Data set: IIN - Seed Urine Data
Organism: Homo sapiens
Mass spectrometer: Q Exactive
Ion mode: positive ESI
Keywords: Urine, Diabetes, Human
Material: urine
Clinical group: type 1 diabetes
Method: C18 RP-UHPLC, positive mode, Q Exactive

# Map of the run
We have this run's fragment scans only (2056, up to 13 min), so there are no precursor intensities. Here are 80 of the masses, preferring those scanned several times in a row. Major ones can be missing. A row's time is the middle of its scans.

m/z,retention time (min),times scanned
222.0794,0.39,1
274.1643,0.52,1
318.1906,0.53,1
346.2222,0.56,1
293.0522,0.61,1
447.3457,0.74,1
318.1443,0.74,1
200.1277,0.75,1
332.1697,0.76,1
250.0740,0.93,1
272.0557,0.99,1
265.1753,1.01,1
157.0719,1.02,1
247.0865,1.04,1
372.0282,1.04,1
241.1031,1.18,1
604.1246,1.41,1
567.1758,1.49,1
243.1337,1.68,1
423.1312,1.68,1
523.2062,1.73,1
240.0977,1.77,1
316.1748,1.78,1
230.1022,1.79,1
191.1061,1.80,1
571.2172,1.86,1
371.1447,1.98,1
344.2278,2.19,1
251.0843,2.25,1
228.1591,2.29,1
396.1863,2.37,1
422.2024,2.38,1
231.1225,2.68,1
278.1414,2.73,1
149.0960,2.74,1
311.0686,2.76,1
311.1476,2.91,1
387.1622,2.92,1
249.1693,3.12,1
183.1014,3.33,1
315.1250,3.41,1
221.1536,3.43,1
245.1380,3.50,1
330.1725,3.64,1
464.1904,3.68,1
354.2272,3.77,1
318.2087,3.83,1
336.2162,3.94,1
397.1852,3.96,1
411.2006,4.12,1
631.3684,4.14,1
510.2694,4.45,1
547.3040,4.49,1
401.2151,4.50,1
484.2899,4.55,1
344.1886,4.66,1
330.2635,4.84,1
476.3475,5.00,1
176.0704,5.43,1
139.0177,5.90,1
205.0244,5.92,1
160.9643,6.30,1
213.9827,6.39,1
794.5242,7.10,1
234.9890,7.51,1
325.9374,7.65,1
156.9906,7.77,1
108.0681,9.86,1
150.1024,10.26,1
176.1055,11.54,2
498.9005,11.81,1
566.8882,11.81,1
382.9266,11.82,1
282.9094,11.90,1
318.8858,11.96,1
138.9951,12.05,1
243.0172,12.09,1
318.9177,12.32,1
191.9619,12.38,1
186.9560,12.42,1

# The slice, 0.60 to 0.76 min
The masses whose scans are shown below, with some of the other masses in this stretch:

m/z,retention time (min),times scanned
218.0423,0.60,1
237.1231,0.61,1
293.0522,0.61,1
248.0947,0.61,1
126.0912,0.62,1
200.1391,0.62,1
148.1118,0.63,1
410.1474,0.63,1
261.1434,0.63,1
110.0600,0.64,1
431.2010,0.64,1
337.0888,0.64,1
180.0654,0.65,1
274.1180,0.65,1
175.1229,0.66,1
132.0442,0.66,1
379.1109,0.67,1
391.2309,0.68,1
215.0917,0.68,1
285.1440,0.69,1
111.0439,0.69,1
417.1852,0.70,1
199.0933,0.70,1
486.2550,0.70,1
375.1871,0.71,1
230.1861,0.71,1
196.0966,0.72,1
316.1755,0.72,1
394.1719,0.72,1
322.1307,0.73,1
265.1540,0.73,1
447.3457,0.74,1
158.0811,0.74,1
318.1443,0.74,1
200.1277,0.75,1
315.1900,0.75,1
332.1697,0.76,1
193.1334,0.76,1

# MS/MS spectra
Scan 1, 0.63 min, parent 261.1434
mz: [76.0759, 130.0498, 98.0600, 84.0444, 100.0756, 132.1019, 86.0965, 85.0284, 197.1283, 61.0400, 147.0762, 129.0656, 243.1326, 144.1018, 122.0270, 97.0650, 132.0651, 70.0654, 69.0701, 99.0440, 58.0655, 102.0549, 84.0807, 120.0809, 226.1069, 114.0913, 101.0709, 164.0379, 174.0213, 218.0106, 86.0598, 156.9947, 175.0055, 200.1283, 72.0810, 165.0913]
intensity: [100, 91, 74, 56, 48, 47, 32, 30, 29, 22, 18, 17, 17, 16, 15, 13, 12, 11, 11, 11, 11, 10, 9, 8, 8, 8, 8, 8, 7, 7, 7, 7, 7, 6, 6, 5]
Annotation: Likely formula C11H20N2O5 ([M+H]+, ion C11H21N2O5+). Class: Carboxylic acids and derivatives.
Assigned peaks: 58.0655 C3H8N+; 69.0701 C5H9+; 70.0654 C4H8N+; 72.0810 C4H10N+; 76.0759 C3H10NO+; 84.0444 C4H6NO+; 84.0807 C5H10N+; 85.0284 C4H5O2+; 86.0598 C4H8NO+; 86.0965 C5H12N+; 97.0650 C6H9O+; 98.0600 C5H8NO+; 99.0440 C5H7O2+; 100.0756 C5H10NO+; 101.0709 C4H9N2O+; 102.0549 C4H8NO2+; 114.0913 C6H12NO+; 120.0809 C8H10N+; 129.0656 C5H9N2O2+; 130.0498 C5H8NO3+; 132.0651 C5H10NO3+; 132.1019 C6H14NO2+; 144.1018 C7H14NO2+; 147.0762 C5H11N2O3+; 165.0913 C10H13O2+; 197.1283 C10H17N2O2+ (CH2O2 + H2O lost); 200.1283 C10H18NO3+ (CH3NO2 lost); 226.1069 C11H16NO4+ (H2O + NH3 lost)
Possible structures for C11H20N2O5 [M+H]+ (probability): 5-amino-2-(3-hydroxyhexanoylamino)-5-oxopentanoic acid, CCCC(O)CC(=O)NC(CCC(N)=O)C(=O)O (in silico), p=13%; none of these, p=87%

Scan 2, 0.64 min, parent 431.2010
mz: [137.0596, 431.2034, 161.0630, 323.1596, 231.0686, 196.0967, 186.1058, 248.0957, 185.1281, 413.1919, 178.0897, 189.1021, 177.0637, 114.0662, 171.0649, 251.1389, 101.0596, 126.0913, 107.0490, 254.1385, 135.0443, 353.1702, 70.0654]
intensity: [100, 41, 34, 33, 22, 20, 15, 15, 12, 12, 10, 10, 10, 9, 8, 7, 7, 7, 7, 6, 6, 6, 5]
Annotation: Losses from the precursor: H2O to 413.1919. Small ions: 126.0913 C7H12NO+, 114.0662 C4H8N3O+, 107.0490 C7H7O+, 101.0596 C5H9O2+, 70.0654 C4H8N+.

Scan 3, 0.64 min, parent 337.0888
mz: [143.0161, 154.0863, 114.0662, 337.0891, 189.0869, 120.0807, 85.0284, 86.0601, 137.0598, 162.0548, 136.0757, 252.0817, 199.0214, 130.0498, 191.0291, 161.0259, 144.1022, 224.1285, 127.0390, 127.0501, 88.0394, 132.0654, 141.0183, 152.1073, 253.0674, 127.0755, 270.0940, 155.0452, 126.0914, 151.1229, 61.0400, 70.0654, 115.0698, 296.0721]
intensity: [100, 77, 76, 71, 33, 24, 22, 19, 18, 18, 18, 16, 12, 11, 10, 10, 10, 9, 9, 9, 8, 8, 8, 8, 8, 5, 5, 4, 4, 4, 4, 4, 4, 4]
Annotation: Small ions: 154.0863 C8H12NO2+, 141.0183 C6H5O4+, 136.0757 C8H10NO+, 132.0654 C5H10NO3+, 130.0498 C5H8NO3+, 127.0501 C5H7N2O2+, 127.0390 C6H7O3+, 120.0807 C8H10N+, 114.0662 C4H8N3O+, 88.0394 C3H6NO2+, 86.0601 C4H8NO+, 85.0284 C4H5O2+.

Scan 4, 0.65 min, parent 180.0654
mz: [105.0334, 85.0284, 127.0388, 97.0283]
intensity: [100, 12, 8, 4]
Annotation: Ion formula C9H10NO3+; adduct and structure open. Class: Benzene and substituted derivatives.
Assigned peaks: 85.0284 C4H5O2+ (C5H5NO lost); 97.0283 C5H5O2+ (C4H5NO lost); 105.0334 C7H5O+ (C2H5NO2 lost); 127.0388 C6H7O3+ (C3H3N lost)

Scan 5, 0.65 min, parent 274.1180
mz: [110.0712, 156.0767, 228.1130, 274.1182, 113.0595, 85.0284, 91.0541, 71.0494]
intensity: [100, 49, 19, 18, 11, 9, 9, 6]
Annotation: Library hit: O=C(Cc1ccccc1)NC(Cc1cnc[nH]1)C(=O)O; C14H15N3O3; [M+H]+.
Assigned peaks: 91.0541 C7H7+ benzyl/tropylium; 110.0712 C5H8N3+ histidine immonium; 156.0767 C6H10N3O2+ from *NC(Cc1cnc[nH]1)C(=O)O; 228.1130 C13H14N3O+ (CH2O2 lost); 274.1182 precursor

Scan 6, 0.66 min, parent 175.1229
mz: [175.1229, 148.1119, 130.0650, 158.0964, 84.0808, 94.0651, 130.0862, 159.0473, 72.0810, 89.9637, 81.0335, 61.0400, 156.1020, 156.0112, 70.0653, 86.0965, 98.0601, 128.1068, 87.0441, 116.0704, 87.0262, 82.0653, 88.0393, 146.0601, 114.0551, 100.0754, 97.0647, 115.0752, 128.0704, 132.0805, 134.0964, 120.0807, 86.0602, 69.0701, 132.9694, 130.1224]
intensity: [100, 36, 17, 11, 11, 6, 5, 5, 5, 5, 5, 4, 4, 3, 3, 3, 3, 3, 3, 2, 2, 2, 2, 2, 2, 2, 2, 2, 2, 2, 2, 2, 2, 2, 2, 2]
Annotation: Ion formula C11H15N2+; adduct and structure open. Possibly formed in the source.
Assigned peaks: 69.0701 C5H9+; 70.0653 C4H8N+; 72.0810 C4H10N+; 82.0653 C5H8N+ (C6H7N lost); 84.0808 C5H10N+ (C6H5N lost); 86.0965 C5H12N+ (C6H3N lost); 94.0651 C6H8N+ (C5H7N lost); 120.0807 C8H10N+ (C3H5N lost); 130.0650 C9H8N+ (C2H7N lost); 132.0805 C9H10N+ (C2H5N lost); 134.0964 C9H12N+ (C2H3N lost); 148.1119 C10H14N+ (HCN lost); 158.0964 C11H12N+ (NH3 lost); 175.1229 precursor

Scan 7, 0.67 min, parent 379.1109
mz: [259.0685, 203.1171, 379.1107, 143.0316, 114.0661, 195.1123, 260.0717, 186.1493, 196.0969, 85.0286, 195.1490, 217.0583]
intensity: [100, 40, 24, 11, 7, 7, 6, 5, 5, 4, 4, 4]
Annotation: Likely formula C15H20N2O8 ([M+Na]+, ion C15H20N2NaO8+).
Assigned peaks: 85.0286 C4H5O2+; 143.0316 C4H8NaO4+; 195.1123 C10H15N2O2+; 195.1490 C11H19N2O+; 196.0969 C10H14NO3+; 203.1171 C12H15N2O+; 217.0583 C9H10N2NaO3+; 259.0685 C11H12N2NaO4+; 379.1107 precursor

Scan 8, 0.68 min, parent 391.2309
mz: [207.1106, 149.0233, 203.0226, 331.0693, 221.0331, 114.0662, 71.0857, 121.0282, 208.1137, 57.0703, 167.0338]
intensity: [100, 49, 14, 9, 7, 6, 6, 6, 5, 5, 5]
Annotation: Ion formula probably C18H32N4NaO4+.
Assigned peaks: 57.0703 C4H9+; 71.0857 C5H11+; 114.0662 C4H8N3O+; 121.0282 C7H5O2+; 149.0233 C8H5O3+; 167.0338 C8H7O4+; 207.1106 C9H16N2NaO2+

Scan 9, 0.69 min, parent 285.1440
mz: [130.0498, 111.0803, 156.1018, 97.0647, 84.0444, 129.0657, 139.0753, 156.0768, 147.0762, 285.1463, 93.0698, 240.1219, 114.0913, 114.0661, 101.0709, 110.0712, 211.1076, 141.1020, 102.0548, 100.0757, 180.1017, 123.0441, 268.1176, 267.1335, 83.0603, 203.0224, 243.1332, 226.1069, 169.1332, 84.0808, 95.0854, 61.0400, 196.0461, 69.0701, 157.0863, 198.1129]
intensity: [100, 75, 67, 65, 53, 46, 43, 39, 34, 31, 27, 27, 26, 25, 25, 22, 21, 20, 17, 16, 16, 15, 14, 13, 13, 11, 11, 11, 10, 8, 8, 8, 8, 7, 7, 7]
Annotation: Ion formula probably C13H21N2O5+.
Assigned peaks: 69.0701 C5H9+; 83.0603 C4H7N2+; 84.0444 C4H6NO+; 84.0808 C5H10N+; 93.0698 C7H9+; 95.0854 C7H11+; 97.0647 C6H9O+; 100.0757 C5H10NO+; 101.0709 C4H9N2O+; 102.0548 C4H8NO2+; 111.0803 C7H11O+; 114.0913 C6H12NO+; 123.0441 C7H7O2+; 129.0657 C5H9N2O2+; 130.0498 C5H8NO3+; 139.0753 C8H11O2+; 141.1020 C7H13N2O+; 147.0762 C5H11N2O3+; 156.1018 C8H14NO2+; 157.0863 C8H13O3+; 169.1332 C9H17N2O+; 180.1017 C10H14NO2+; 198.1129 C10H16NO3+ (C3H5NO2 lost); 211.1076 C10H15N2O3+ (C3H6O2 lost); 226.1069 C11H16NO4+ (C2H5NO lost); 240.1219 C12H18NO4+ (CH3NO lost); 243.1332 C11H19N2O4+ (C2H2O lost); 267.1335 C13H19N2O4+ (H2O lost); 268.1176 C13H18NO5+ (NH3 lost); 285.1463 precursor

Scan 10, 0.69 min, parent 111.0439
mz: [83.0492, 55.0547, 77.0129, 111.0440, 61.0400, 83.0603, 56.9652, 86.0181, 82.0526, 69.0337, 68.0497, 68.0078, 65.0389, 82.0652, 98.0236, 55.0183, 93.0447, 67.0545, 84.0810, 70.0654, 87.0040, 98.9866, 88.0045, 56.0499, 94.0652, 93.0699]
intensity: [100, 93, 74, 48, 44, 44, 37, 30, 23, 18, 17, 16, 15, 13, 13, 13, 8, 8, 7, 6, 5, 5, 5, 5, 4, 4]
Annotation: Likely formula C6H6O2 ([M+H]+, ion C6H7O2+).

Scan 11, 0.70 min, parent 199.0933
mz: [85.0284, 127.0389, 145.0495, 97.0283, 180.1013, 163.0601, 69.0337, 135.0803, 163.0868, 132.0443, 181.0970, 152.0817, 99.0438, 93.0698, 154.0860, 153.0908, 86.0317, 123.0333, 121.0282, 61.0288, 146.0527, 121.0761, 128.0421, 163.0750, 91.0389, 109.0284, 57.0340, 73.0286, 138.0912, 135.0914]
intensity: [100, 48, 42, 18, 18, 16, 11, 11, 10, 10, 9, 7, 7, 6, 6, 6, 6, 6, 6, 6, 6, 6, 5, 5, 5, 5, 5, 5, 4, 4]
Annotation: Small ions: 154.0860 C8H12NO2+, 152.0817 C7H10N3O+, 127.0389 C6H7O3+, 121.0761 C7H9N2+, 61.0288 C2H5O2+.

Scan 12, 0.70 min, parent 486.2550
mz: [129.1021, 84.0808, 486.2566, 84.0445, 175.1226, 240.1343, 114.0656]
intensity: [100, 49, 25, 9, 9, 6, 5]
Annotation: Ion formula C21H36N5O8+; adduct and structure open.
Assigned peaks: 84.0445 C4H6NO+; 84.0808 C5H10N+; 114.0656 C4H8N3O+; 129.1021 C6H13N2O+; 175.1226 C11H15N2+; 240.1343 C11H18N3O3+; 486.2566 precursor

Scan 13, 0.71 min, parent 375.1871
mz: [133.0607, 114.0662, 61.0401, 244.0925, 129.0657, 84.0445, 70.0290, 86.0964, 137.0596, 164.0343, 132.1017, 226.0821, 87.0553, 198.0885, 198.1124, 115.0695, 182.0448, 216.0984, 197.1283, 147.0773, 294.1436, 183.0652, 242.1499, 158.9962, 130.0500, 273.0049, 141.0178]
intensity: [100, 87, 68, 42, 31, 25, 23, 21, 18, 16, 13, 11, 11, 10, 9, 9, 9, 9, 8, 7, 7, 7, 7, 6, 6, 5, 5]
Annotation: Likely formula C15H26N4O7 ([M+H]+, ion C15H27N4O7+).
Assigned peaks: 70.0290 C3H4NO+; 84.0445 C4H6NO+; 86.0964 C5H12N+; 87.0553 C3H7N2O+; 114.0662 C4H8N3O+; 129.0657 C5H9N2O2+; 130.0500 C5H8NO3+; 132.1017 C6H14NO2+; 133.0607 C4H9N2O3+; 137.0596 C8H9O2+; 141.0178 C6H5O4+; 164.0343 C8H6NO3+; 182.0448 C8H8NO4+; 183.0652 C9H11O4+; 197.1283 C10H17N2O2+; 198.0885 C10H14O4+•; 198.1124 C10H16NO3+; 216.0984 C8H14N3O4+; 226.0821 C9H12N3O4+; 242.1499 C11H20N3O3+; 244.0925 C9H14N3O5+; 294.1436 C14H20N3O4+

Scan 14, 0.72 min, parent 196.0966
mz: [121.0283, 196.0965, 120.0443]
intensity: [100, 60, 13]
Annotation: Ion formula C10H14NO3+; adduct and structure open. Class: Benzene and substituted derivatives.
Assigned peaks: 120.0443 C7H6NO+ (C3H8O2 lost); 121.0283 C7H5O2+ (C3H9NO lost); 196.0965 precursor

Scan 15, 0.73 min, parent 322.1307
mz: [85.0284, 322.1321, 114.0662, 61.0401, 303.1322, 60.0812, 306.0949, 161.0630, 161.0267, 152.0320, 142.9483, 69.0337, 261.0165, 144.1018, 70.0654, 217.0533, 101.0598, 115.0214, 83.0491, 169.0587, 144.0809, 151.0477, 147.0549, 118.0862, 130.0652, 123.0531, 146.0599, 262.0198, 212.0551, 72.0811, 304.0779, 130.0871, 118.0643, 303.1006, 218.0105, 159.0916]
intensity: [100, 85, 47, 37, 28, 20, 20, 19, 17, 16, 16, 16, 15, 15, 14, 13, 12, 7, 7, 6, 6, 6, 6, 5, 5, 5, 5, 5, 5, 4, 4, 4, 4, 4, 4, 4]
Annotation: Small ions: 144.1018 C7H14NO2+, 144.0809 C10H10N+, 130.0652 C9H8N+, 118.0862 C5H12NO2+, 114.0662 C4H8N3O+, 101.0598 C5H9O2+, 85.0284 C4H5O2+, 83.0491 C5H7O+, 70.0654 C4H8N+, 69.0337 C4H5O+, 60.0812 C3H10N+.

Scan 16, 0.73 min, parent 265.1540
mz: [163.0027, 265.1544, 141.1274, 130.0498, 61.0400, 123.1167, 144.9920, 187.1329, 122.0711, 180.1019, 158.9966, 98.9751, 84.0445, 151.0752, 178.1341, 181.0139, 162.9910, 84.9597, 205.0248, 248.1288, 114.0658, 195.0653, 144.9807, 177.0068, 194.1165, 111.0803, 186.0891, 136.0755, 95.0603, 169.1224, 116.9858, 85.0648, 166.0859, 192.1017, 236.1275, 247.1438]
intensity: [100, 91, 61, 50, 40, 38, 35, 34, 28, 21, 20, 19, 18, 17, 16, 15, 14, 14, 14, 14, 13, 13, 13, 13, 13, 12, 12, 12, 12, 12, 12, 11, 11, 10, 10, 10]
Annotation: Small ions: 169.1224 C10H17O2+, 141.1274 C9H17O+, 136.0755 C8H10NO+, 130.0498 C5H8NO3+, 123.1167 C9H15+, 114.0658 C4H8N3O+, 111.0803 C7H11O+, 95.0603 C5H7N2+, 85.0648 C5H9O+, 84.0445 C4H6NO+.

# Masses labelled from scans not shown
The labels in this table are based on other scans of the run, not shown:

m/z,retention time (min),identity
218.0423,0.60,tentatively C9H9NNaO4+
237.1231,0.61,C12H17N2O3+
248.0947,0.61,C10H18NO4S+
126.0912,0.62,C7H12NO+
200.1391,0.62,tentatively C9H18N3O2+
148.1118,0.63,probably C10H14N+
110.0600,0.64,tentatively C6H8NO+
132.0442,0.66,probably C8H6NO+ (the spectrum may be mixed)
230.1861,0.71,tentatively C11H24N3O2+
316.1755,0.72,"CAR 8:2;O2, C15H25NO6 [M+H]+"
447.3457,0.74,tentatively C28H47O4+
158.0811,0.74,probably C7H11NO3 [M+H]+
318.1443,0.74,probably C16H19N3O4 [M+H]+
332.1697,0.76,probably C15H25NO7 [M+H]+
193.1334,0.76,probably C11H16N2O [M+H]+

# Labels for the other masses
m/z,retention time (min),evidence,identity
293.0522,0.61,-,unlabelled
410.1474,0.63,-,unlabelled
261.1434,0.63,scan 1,probably C11H20N2O5 [M+H]+
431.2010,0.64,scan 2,unlabelled
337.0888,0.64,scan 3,unlabelled
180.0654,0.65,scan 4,C9H10NO3+
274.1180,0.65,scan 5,"putatively O=C(Cc1ccccc1)NC(Cc1cnc[nH]1)C(=O)O, C14H15N3O3 [M+H]+"
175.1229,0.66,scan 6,C11H15N2+
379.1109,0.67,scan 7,probably C15H20N2O8 [M+Na]+
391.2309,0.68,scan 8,tentatively C18H32N4NaO4+
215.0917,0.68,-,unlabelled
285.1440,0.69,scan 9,tentatively C13H21N2O5+
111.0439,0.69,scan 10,probably C6H6O2 [M+H]+
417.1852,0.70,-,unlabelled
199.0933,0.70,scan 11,unlabelled
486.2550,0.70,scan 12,C21H36N5O8+
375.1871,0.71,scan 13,probably C15H26N4O7 [M+H]+
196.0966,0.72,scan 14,C10H14NO3+
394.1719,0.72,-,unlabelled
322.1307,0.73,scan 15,unlabelled
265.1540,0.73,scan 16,unlabelled
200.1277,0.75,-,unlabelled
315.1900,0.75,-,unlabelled